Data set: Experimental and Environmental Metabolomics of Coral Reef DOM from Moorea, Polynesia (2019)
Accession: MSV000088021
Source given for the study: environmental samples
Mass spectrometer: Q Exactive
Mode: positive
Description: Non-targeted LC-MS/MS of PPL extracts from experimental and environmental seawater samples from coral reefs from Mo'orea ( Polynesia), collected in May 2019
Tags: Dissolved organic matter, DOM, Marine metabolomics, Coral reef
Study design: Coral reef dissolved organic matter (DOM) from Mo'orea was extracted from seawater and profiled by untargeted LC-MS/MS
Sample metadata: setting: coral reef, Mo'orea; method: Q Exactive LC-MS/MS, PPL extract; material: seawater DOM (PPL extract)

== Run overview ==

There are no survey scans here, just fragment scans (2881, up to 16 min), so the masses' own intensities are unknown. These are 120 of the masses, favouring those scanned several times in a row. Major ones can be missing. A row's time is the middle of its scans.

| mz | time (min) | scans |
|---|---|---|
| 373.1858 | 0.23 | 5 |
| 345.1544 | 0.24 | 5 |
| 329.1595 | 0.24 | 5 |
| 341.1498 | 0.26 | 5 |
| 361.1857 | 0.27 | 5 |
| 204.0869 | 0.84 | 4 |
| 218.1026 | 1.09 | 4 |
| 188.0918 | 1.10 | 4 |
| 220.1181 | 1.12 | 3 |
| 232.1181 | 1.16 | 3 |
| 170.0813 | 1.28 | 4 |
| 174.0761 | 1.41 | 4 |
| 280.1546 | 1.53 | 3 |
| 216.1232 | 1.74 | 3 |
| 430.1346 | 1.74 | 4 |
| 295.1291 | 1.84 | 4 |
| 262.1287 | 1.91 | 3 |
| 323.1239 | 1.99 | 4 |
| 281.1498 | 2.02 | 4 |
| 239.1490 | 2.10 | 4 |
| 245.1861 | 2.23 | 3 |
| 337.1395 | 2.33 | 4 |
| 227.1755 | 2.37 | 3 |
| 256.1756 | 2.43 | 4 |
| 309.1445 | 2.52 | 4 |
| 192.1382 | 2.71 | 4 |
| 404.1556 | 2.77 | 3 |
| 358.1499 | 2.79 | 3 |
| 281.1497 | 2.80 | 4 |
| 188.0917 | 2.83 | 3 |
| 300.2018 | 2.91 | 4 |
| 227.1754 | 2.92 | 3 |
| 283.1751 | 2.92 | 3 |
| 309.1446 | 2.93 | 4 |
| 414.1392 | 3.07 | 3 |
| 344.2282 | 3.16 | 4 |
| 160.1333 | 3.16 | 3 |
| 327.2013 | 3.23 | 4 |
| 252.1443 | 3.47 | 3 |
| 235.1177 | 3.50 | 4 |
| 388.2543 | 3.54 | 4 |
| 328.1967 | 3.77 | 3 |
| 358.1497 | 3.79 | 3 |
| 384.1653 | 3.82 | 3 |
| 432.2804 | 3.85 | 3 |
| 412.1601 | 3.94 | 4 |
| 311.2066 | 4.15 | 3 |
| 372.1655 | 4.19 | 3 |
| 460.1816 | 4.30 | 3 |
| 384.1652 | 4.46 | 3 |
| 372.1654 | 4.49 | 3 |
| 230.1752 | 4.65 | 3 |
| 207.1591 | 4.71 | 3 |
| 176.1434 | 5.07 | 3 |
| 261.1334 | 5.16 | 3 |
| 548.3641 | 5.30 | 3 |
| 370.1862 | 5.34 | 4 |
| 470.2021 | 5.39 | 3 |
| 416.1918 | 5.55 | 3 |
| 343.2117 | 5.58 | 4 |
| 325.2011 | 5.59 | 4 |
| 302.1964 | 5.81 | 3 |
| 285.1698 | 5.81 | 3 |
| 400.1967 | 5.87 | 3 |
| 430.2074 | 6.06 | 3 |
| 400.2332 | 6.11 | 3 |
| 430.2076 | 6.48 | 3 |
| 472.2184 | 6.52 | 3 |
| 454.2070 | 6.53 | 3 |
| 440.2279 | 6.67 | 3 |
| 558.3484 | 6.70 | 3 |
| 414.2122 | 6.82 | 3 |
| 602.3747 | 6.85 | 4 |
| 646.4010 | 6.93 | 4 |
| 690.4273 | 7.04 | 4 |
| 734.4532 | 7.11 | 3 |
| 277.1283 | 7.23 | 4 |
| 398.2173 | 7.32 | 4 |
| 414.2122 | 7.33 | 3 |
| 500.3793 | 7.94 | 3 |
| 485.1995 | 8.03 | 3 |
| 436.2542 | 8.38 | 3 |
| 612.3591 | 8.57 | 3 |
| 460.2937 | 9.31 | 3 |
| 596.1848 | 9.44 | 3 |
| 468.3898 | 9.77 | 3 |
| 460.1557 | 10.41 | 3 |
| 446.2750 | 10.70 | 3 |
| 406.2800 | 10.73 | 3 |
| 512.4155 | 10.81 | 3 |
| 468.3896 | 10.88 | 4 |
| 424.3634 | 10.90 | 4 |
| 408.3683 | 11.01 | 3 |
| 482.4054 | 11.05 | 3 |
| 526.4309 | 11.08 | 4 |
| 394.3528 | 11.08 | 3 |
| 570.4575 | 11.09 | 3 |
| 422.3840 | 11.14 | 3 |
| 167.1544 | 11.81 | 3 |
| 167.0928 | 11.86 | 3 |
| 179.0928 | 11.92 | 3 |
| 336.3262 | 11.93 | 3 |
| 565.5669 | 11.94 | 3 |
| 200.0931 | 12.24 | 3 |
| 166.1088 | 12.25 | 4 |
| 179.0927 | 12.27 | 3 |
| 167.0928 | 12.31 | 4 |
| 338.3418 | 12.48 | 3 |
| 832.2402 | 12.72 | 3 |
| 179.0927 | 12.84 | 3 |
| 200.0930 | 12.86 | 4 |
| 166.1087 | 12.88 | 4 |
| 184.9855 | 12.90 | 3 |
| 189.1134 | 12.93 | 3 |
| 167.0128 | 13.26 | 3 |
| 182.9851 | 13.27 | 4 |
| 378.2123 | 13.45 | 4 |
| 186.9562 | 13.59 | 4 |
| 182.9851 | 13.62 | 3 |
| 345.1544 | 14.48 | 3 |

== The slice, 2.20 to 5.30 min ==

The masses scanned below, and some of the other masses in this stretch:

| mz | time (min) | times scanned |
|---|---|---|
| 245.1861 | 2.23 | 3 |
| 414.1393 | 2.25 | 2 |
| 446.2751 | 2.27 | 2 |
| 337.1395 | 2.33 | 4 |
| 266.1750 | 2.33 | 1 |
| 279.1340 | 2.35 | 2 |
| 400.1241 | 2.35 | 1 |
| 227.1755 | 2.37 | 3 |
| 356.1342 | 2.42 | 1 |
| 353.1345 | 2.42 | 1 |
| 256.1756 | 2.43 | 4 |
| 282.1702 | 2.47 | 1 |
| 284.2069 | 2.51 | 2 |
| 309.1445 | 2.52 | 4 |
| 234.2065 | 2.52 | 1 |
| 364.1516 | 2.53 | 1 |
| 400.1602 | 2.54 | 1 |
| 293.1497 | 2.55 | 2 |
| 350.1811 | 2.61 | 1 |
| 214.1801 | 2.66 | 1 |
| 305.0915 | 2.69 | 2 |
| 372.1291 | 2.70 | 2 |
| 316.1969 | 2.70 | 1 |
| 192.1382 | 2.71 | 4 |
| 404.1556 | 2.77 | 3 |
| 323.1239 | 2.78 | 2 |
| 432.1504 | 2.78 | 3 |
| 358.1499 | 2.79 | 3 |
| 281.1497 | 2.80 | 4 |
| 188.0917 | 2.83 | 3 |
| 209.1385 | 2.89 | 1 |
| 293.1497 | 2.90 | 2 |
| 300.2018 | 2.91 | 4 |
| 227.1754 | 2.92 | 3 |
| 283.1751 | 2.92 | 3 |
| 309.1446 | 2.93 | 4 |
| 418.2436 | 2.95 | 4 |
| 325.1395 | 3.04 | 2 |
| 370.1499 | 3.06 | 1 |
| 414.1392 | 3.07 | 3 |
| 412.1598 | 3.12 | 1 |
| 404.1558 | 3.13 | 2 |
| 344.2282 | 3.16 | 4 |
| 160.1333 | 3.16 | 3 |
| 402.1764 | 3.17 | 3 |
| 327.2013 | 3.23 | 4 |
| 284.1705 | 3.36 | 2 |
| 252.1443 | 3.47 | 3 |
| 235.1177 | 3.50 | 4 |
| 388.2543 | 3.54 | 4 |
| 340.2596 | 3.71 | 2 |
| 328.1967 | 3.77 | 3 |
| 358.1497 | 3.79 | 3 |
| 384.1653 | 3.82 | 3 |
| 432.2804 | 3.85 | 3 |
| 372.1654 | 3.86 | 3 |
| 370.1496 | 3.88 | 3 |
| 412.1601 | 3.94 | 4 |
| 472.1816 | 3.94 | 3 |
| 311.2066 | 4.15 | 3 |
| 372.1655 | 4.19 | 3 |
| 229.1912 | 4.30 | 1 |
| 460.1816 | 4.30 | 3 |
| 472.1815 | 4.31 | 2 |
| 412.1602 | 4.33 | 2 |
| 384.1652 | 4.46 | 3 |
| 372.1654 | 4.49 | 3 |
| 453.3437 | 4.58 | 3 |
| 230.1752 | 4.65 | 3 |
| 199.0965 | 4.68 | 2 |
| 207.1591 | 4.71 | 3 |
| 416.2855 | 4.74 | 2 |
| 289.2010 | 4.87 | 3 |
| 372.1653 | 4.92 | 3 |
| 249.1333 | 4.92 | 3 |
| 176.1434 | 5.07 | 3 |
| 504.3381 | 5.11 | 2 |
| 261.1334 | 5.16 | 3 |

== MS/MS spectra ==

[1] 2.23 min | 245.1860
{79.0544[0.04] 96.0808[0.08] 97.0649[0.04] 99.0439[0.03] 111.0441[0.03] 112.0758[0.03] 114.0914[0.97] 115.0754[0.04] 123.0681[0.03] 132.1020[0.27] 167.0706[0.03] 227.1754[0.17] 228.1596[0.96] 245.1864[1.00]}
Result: Likely N-(6-aminohexanoyl)-6-aminohexanoic acid, NCCCCCC(=O)NCCCCCC(=O)O (C12H24N2O3, [M+H]+). (p = 0.73). Class: Fatty Acyls.
Chance of each structure for C12H24N2O3 [M+H]+: N-(6-aminohexanoyl)-6-aminohexanoic acid, NCCCCCC(=O)NCCCCCC(=O)O, p=73%; not listed, p=27%
Peaks: 245.1864 = C12H25N2O3+ (precursor); 228.1596 = C12H22NO3+ (loss of NH3); 227.1754 = C12H23N2O2+ (loss of H2O); 132.1020 = C6H14NO2+ (piece *NCCCCCC(=O)O); 115.0754 = C6H11O2+ (piece *CCCCCC(=O)O); 114.0914 = C6H12NO+ (piece *C(=O)CCCCCN); 97.0649 = C6H9O+; 96.0808 = C6H10N+; 79.0544 = C6H7+

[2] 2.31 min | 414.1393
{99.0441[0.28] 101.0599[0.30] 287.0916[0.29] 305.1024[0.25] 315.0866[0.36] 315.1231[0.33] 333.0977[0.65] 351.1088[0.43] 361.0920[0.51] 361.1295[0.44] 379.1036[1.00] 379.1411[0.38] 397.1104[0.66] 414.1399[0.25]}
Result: C18H24NO10+; most likely C18H20O10 as [M+NH4]+. No structure assigned. (p = 0.89).
Peaks: 414.1399 = C18H24NO10+ (precursor); 379.1036 = C18H19O9+ (loss of H2O + NH3); 361.0920 = C18H17O8+ (loss of 2 H2O + NH3); 333.0977 = C17H17O7+; 315.0866 = C17H15O6+; 305.1024 = C16H17O6+; 287.0916 = C16H15O5+; 101.0599 = C5H9O2+; 99.0441 = C5H7O2+

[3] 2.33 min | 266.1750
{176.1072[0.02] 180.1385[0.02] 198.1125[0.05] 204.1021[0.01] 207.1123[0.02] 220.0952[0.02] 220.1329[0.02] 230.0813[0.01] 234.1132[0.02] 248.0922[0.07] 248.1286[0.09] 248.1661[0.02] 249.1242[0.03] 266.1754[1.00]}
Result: Ion formula probably C15H24NO3+.

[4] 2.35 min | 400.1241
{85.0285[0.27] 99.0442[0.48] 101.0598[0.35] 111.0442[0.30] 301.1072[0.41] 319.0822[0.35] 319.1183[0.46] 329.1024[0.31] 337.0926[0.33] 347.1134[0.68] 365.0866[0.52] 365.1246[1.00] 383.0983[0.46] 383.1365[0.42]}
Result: Ion formula probably C17H22NO10+. (p = 0.85).
Peaks: 383.0983 = C17H19O10+ (loss of NH3); 365.0866 = C17H17O9+ (loss of H2O + NH3); 337.0926 = C16H17O8+ (loss of CH5NO2); 319.0822 = C16H15O7+; 111.0442 = C6H7O2+; 101.0598 = C5H9O2+; 99.0442 = C5H7O2+; 85.0285 = C4H5O2+

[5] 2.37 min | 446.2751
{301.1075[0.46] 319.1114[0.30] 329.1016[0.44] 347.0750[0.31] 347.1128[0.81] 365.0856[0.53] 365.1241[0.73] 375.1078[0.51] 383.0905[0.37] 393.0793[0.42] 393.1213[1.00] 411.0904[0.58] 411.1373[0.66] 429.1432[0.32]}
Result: Unknown.

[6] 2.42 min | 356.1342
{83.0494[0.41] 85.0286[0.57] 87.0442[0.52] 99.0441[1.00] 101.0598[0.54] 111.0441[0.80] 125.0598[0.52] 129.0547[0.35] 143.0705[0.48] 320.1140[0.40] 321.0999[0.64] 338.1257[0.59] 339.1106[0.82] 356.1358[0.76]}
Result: Ion formula probably C16H22NO8+. (p = 0.80).
Peaks: 356.1358 = C16H22NO8+ (precursor); 320.1140 = C16H18NO6+ (loss of 2 H2O); 143.0705 = C7H11O3+; 129.0547 = C6H9O3+; 125.0598 = C7H9O2+; 111.0441 = C6H7O2+; 101.0598 = C5H9O2+; 99.0441 = C5H7O2+; 87.0442 = C4H7O2+; 85.0286 = C4H5O2+; 83.0494 = C5H7O+

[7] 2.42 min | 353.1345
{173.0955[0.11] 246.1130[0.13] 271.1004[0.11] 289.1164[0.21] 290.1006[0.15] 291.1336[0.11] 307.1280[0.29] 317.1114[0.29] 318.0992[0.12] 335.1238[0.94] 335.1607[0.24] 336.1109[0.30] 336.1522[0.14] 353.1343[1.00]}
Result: Ion formula probably C16H21N2O7+. (p = 0.60).
Peaks: 353.1343 = C16H21N2O7+ (precursor); 335.1238 = C16H19N2O6+ (loss of H2O); 291.1336 = C15H19N2O4+ (loss of CH2O3); 289.1164 = C12H19NO7+•; 246.1130 = C14H16NO3+; 173.0955 = C12H13O+

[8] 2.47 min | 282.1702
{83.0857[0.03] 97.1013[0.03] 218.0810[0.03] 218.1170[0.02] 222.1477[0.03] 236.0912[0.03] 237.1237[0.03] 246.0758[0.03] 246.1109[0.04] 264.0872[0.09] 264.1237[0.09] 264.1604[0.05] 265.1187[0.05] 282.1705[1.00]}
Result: Ion formula probably C15H24NO4+. (p = 0.76).
Peaks: 282.1705 = C15H24NO4+ (precursor); 264.1604 = C15H22NO3+ (loss of H2O); 218.1170 = C13H16NO2+; 97.1013 = C7H13+; 83.0857 = C6H11+

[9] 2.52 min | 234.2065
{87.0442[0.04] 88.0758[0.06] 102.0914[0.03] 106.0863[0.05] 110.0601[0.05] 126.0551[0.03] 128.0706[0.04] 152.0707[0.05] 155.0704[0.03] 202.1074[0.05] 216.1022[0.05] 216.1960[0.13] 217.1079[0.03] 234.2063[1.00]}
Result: Ion formula probably C12H28NO3+.

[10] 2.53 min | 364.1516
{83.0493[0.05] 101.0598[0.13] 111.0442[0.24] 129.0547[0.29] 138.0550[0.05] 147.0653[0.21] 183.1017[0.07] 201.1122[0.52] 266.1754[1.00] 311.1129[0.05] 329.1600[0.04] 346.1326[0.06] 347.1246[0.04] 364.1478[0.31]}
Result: Losses from the precursor: H3PO4 to 266.1754. Fragments with one fitting formula: 147.0653 C6H11O4+, 138.0550 C7H8NO2+, 129.0547 C6H9O3+, 111.0442 C6H7O2+, 101.0598 C5H9O2+.

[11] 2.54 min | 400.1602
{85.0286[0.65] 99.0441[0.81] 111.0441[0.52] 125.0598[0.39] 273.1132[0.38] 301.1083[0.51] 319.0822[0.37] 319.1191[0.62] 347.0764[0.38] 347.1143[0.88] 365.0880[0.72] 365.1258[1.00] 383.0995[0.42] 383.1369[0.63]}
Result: C18H26NO9+; most likely C18H22O9 as [M+NH4]+. No structure assigned.

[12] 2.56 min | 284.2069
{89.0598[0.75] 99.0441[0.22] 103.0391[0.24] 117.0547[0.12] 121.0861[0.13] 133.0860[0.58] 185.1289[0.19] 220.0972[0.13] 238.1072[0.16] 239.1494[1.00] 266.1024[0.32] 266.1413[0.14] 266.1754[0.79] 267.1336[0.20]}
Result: C12H30NO6+; most likely C12H26O6 as [M+NH4]+. No structure assigned. (p = 0.88). Class: Organooxygen compounds.
Chance of each structure for C12H26O6 [M+NH4]+: 3,6,9,12,15-Pentaoxaheptadecan-1-ol, CCOCCOCCOCCOCCOCCO, p=41%; not listed, p=59%
Peaks: 239.1494 = C10H23O6+ (loss of C2H7N); 133.0860 = C6H13O3+; 121.0861 = C5H13O3+; 117.0547 = C5H9O3+; 103.0391 = C4H7O3+; 99.0441 = C5H7O2+; 89.0598 = C4H9O2+

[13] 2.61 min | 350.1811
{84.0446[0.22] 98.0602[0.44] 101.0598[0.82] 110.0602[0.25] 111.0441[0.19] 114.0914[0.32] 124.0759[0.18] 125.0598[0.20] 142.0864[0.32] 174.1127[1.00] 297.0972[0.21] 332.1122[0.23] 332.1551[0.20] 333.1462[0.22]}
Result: Candidate ion formulas, none certain: C15H28NO8+, score 0.62. Assuming C15H28NO8+: assigned product ions: 174.1127 C8H16NO3+, 125.0598 C7H9O2+, 111.0441 C6H7O2+, 101.0598 C5H9O2+.

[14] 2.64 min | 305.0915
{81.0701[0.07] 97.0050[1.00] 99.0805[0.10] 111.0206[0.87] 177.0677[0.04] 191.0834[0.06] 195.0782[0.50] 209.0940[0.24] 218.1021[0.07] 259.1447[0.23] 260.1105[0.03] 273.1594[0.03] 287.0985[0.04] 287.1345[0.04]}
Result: Ion formula probably C9H23O7P2+. (p = 0.89). Class: Organic phosphonic acids and derivatives.
Peaks: 209.0940 = C8H18O4P+ (loss of CH5O3P); 195.0782 = C7H16O4P+; 191.0834 = C8H16O3P+; 177.0677 = C7H14O3P+; 111.0206 = C2H8O3P+; 99.0805 = C6H11O+; 97.0050 = CH6O3P+; 81.0701 = C6H9+

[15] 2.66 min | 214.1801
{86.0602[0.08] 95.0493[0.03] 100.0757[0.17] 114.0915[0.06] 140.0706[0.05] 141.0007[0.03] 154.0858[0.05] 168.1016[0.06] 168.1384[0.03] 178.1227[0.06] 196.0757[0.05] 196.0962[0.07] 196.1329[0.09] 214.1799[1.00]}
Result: C12H24NO2+; most likely C12H23NO2 as [M+H]+. No structure assigned.

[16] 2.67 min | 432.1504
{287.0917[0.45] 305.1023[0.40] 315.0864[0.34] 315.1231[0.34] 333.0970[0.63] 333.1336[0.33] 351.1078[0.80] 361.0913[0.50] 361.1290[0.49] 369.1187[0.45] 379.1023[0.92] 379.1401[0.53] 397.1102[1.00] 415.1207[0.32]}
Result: Ion formula C18H26NO11+; adduct and structure open. (p = 0.95).
Peaks: 379.1023 = C18H19O9+ (loss of 2 H2O + NH3); 369.1187 = C17H21O9+ (loss of CH5NO2); 361.0913 = C18H17O8+; 351.1078 = C17H19O8+; 333.0970 = C17H17O7+; 315.0864 = C17H15O6+; 305.1023 = C16H17O6+; 287.0917 = C16H15O5+

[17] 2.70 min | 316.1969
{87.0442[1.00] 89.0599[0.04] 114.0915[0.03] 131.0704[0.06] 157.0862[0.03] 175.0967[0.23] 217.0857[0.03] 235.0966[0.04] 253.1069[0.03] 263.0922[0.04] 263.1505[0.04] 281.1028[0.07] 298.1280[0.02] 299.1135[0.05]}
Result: Ion formula probably C12H30NO8+. (p = 0.66).
Peaks: 131.0704 = C6H11O3+; 87.0442 = C4H7O2+

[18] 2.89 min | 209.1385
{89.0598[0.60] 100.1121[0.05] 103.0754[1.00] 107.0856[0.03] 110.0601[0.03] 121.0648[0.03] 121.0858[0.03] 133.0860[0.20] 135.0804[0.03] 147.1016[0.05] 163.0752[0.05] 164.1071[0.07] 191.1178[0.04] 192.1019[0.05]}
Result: Likely COCCOCCOCCOCCO (C9H20O5, [M+H]+). (p = 0.81). Class: Organooxygen compounds.
Chance of each structure for C9H20O5 [M+H]+: COCCOCCOCCOCCO, p=81%; not listed, p=19%
Peaks: 147.1016 = C7H15O3+ (piece *CCOCCOCCOC); 133.0860 = C6H13O3+ (loss of C3H8O2); 103.0754 = C5H11O2+ (piece *CCOCCOC); 89.0598 = C4H9O2+

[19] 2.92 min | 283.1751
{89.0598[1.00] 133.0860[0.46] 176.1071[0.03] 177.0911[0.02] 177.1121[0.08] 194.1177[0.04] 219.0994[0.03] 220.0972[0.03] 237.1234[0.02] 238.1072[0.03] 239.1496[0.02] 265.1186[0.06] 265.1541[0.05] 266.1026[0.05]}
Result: Likely Hexaethylene glycol, OCCOCCOCCOCCOCCOCCO (C12H26O7, [M+H]+). (p = 0.82). Class: Organooxygen compounds.
Chance of each structure for C12H26O7 [M+H]+: Hexaethylene glycol, OCCOCCOCCOCCOCCOCCO, p=82%; not listed, p=18%
Peaks: 177.1121 = C8H17O4+ (piece *CCOCCOCCOCCO); 133.0860 = C6H13O3+ (piece *CCOCCOCCO); 89.0598 = C4H9O2+ (piece *CCOCCO)

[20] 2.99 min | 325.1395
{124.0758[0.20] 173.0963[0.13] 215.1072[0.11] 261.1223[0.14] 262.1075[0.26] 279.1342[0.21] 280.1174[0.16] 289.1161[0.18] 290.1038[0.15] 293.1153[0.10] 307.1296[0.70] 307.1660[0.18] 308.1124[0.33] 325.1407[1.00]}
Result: Ion formula C15H21N2O6+; adduct and structure open. (p = 0.99).
Peaks: 325.1407 = C15H21N2O6+ (precursor); 308.1124 = C15H18NO6+ (loss of NH3); 307.1296 = C15H19N2O5+ (loss of H2O); 280.1174 = C14H18NO5+ (loss of CH3NO); 279.1342 = C14H19N2O4+ (loss of CH2O2); 262.1075 = C14H16NO4+ (loss of CH5NO2); 215.1072 = C14H15O2+; 173.0963 = C12H13O+; 124.0758 = C7H10NO+

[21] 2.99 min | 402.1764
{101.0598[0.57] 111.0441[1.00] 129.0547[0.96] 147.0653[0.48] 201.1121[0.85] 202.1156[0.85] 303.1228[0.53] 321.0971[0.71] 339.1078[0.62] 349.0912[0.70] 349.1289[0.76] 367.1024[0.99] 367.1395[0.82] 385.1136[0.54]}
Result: C18H28NO9+; most likely C18H24O9 as [M+NH4]+. No structure assigned. (p = 0.91).
Peaks: 367.1395 = C18H23O8+ (loss of H2O + NH3); 349.1289 = C18H21O7+ (loss of 2 H2O + NH3); 339.1078 = C16H19O8+; 321.0971 = C16H17O7+; 303.1228 = C17H19O5+; 201.1121 = C10H17O4+; 147.0653 = C6H11O4+; 129.0547 = C6H9O3+; 111.0441 = C6H7O2+; 101.0598 = C5H9O2+

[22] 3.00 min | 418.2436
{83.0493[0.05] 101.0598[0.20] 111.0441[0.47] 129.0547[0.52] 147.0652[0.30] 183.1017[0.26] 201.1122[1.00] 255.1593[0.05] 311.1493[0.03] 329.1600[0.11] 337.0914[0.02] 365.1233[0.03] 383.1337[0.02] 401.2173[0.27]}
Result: Formula C20H32O8, ion [M+NH4]+. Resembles (AA-BD)2 cylic (O=C1CCCCC(=O)OCCCCOC(=O)CCCCC(=O)OCCCCO1) but not peak for peak; possibly an isomer.
Peaks: 401.2173 = C20H33O8+ (loss of NH3); 255.1593 = C14H23O4+; 201.1122 = C10H17O4+; 183.1017 = C10H15O3+; 147.0652 = C6H11O4+; 129.0547 = C6H9O3+; 111.0441 = C6H7O2+; 101.0598 = C5H9O2+; 83.0493 = C5H7O+

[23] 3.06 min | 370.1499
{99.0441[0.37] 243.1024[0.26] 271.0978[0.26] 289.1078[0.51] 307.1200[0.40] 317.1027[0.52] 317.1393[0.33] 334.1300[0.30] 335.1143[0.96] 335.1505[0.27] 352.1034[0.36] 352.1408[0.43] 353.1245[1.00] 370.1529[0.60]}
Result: Losses from the precursor: NH3 to 353.1245, 2 H2O to 334.1300. Fragments with one fitting formula: 99.0441 C5H7O2+.

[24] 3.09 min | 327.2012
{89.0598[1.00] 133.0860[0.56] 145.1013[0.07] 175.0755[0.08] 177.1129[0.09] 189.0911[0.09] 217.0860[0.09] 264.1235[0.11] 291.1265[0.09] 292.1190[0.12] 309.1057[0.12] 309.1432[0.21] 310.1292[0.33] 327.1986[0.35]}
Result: [M+H]+ of C14H30O8; a weak lead is heptaethylene glycol, OCCOCCOCCOCCOCCOCCOCCO or something close to it. (p = 0.67).
Chance of each structure for C14H30O8 [M+H]+: heptaethylene glycol, OCCOCCOCCOCCOCCOCCOCCO, p=13%; not listed, p=87%
Peaks: 327.1986 = C14H31O8+ (precursor); 177.1129 = C8H17O4+; 175.0755 = C11H11O2+; 145.1013 = C11H13+; 133.0860 = C6H13O3+; 89.0598 = C4H9O2+

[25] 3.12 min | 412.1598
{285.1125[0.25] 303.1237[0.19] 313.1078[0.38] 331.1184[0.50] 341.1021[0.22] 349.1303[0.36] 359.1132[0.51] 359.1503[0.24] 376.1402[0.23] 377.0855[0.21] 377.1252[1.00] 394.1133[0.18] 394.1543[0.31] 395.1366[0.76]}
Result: Ion formula C19H26NO9+; adduct and structure open. (p = 1.00).
Peaks: 376.1402 = C19H22NO7+ (loss of 2 H2O); 359.1132 = C19H19O7+ (loss of 2 H2O + NH3); 341.1021 = C19H17O6+; 331.1184 = C18H19O6+; 313.1078 = C18H17O5+; 303.1237 = C17H19O5+; 285.1125 = C17H17O4+

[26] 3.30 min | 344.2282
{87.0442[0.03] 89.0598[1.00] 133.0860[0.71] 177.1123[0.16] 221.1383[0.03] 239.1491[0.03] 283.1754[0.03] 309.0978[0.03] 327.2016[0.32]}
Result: This mass peaks at the same time as that of scan 24, and together they fit one molecule, C14H30O8, as [M+H]+ there and [M+NH4]+ here. [M+NH4]+ of C14H30O8: heptaethylene glycol, OCCOCCOCCOCCOCCOCCOCCO. (p = 0.96). Class: Organooxygen compounds.
Chance of each structure for C14H30O8 [M+NH4]+: heptaethylene glycol, OCCOCCOCCOCCOCCOCCOCCO, p=96%; not listed, p=4%
Peaks: 327.2016 = C14H31O8+ (loss of NH3); 177.1123 = C8H17O4+ (piece *CCOCCOCCOCCO); 133.0860 = C6H13O3+ (piece *CCOCCOCCO); 89.0598 = C4H9O2+ (piece *CCOCCO)

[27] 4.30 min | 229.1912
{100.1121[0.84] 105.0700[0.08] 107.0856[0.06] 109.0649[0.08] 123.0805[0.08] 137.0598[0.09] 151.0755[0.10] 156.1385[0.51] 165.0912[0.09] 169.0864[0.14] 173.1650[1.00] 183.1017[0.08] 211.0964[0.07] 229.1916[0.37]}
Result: [M+H]+ of C12H24N2O2; best candidate, uncertain: N-[6-(propanoylamino)hexyl]propanamide, CCC(=O)NCCCCCCNC(=O)CC. (p = 0.53). Class: Carboxylic acids and derivatives.
Chance of each structure for C12H24N2O2 [M+H]+: N-[6-(propanoylamino)hexyl]propanamide, CCC(=O)NCCCCCCNC(=O)CC, p=53%; not listed, p=47%
Peaks: 229.1916 = C12H25N2O2+ (precursor); 173.1650 = C9H21N2O+ (loss of C3H4O); 156.1385 = C9H18NO+ (loss of C3H7NO); 123.0805 = C8H11O+; 109.0649 = C7H9O+; 107.0856 = C8H11+; 105.0700 = C8H9+; 100.1121 = C6H14N+

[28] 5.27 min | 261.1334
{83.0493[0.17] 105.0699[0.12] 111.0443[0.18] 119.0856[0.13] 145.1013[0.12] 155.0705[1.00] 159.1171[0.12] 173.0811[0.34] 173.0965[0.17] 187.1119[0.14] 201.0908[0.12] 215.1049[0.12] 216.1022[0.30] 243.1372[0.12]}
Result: Ion formula probably C12H21O6+. (p = 0.57).
Peaks: 173.0811 = C8H13O4+ (loss of C4H8O2); 155.0705 = C8H11O3+; 145.1013 = C11H13+; 119.0856 = C9H11+; 111.0443 = C6H7O2+; 105.0699 = C8H9+; 83.0493 = C5H7O+

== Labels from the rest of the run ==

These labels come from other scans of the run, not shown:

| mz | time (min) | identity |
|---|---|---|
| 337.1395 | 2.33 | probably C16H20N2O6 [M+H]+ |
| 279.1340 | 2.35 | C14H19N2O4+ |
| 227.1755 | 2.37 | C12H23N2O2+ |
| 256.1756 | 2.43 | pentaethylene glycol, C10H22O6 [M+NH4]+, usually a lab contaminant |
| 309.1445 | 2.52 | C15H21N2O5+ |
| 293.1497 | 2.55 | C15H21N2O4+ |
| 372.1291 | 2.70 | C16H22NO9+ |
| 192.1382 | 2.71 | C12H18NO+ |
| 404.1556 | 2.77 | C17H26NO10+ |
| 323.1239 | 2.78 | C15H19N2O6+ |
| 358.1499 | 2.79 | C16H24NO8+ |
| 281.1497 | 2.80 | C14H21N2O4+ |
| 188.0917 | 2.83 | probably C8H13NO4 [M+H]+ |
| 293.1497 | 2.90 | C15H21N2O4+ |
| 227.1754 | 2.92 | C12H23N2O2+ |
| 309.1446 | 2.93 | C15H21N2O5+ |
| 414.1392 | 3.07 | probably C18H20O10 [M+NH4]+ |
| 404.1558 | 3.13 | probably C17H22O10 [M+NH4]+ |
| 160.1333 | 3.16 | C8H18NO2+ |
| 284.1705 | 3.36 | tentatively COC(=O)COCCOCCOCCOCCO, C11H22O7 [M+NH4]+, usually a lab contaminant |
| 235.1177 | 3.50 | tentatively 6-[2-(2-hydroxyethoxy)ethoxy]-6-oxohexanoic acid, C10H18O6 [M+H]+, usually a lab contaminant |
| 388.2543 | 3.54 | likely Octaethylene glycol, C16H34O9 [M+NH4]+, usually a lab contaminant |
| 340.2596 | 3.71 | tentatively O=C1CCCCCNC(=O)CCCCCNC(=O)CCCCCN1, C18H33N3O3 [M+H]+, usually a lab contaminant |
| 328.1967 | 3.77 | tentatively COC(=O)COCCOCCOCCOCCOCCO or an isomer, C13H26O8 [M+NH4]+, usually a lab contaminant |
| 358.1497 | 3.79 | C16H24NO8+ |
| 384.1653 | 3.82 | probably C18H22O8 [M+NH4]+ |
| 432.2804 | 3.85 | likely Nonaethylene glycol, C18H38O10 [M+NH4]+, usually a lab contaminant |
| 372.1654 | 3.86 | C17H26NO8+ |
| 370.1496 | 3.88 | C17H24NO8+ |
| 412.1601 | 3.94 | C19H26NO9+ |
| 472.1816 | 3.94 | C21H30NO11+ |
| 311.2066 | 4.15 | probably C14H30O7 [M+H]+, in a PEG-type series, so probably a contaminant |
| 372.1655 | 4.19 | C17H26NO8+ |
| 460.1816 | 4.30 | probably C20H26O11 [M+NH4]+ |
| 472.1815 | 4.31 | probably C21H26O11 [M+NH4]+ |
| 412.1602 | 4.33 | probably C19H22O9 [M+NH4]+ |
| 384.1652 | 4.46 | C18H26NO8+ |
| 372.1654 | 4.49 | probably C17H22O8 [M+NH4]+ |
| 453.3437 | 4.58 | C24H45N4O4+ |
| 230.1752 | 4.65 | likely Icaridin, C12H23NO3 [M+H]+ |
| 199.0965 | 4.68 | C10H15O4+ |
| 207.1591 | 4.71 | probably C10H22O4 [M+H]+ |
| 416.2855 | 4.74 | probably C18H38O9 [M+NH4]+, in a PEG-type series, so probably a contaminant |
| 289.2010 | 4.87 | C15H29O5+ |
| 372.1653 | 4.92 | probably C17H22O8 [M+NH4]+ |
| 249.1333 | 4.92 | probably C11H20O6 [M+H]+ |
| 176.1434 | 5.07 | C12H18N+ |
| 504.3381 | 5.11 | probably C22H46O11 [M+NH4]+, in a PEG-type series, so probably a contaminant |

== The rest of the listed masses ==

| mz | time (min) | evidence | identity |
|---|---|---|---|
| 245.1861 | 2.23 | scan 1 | likely N-(6-aminohexanoyl)-6-aminohexanoic acid, C12H24N2O3 [M+H]+, usually a lab contaminant |
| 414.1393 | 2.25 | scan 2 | probably C18H20O10 [M+NH4]+ |
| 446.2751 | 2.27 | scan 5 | unknown |
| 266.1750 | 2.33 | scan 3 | tentatively C15H24NO3+ |
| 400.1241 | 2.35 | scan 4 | tentatively C17H22NO10+ |
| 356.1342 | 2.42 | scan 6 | tentatively C16H22NO8+ |
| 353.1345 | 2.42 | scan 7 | tentatively C16H21N2O7+ |
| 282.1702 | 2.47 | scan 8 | tentatively C15H24NO4+ |
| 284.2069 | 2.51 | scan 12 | probably C12H26O6 [M+NH4]+ |
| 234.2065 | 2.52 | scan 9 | tentatively C12H28NO3+ |
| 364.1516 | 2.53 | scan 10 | unknown |
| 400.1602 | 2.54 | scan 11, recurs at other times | probably C18H22O9 [M+NH4]+ (perhaps background, or a peak's tail) |
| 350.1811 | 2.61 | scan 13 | unknown |
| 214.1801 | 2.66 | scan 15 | probably C12H23NO2 [M+H]+ |
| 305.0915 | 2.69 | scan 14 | tentatively C9H23O7P2+ |
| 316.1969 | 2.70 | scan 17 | tentatively C12H30NO8+ |
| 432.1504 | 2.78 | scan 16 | C18H26NO11+ |
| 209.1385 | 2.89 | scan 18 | likely COCCOCCOCCOCCO, C9H20O5 [M+H]+, usually a lab contaminant |
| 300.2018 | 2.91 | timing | probably [M+NH4]+ of the molecule that gives 283.1751 (likely Hexaethylene glycol), usually a lab contaminant |
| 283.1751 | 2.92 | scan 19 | likely Hexaethylene glycol, C12H26O7 [M+H]+, usually a lab contaminant |
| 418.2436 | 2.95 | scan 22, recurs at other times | tentatively (AA-BD)2 cylic or an isomer, C20H32O8 [M+NH4]+, usually a lab contaminant (perhaps background, or a peak's tail) |
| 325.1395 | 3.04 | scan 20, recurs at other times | C15H21N2O6+ (perhaps background, or a peak's tail) |
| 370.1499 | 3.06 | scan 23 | unknown |
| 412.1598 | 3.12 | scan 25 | C19H26NO9+ |
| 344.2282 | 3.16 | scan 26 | heptaethylene glycol, C14H30O8 [M+NH4]+, usually a lab contaminant |
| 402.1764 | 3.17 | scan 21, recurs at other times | probably C18H24O9 [M+NH4]+ (perhaps background, or a peak's tail) |
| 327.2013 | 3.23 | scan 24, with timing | probably [M+H]+ of the molecule that gives 344.2282 (heptaethylene glycol), usually a lab contaminant |
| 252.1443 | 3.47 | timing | probably [M+NH4]+ of the molecule that gives 235.1177 (C10H18O6), usually a lab contaminant |
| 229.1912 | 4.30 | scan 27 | tentatively N-[6-(propanoylamino)hexyl]propanamide, C12H24N2O2 [M+H]+ |
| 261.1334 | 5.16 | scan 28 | tentatively C12H21O6+ |

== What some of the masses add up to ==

- At 2.92 min, 2 masses probably come from one molecule, likely Hexaethylene glycol (C12H26O7), usually a lab contaminant: 283.1751 [M+H]+ and 300.2018 [M+NH4]+.
- At 3.16 min, 2 masses probably come from one molecule, heptaethylene glycol (C14H30O8), usually a lab contaminant: 344.2282 [M+NH4]+ and 327.2013 [M+H]+.
- At 3.50 min, 2 masses probably come from one molecule, tentatively 6-[2-(2-hydroxyethoxy)ethoxy]-6-oxohexanoic acid (C10H18O6), usually a lab contaminant: 235.1177 [M+H]+ and 252.1443 [M+NH4]+.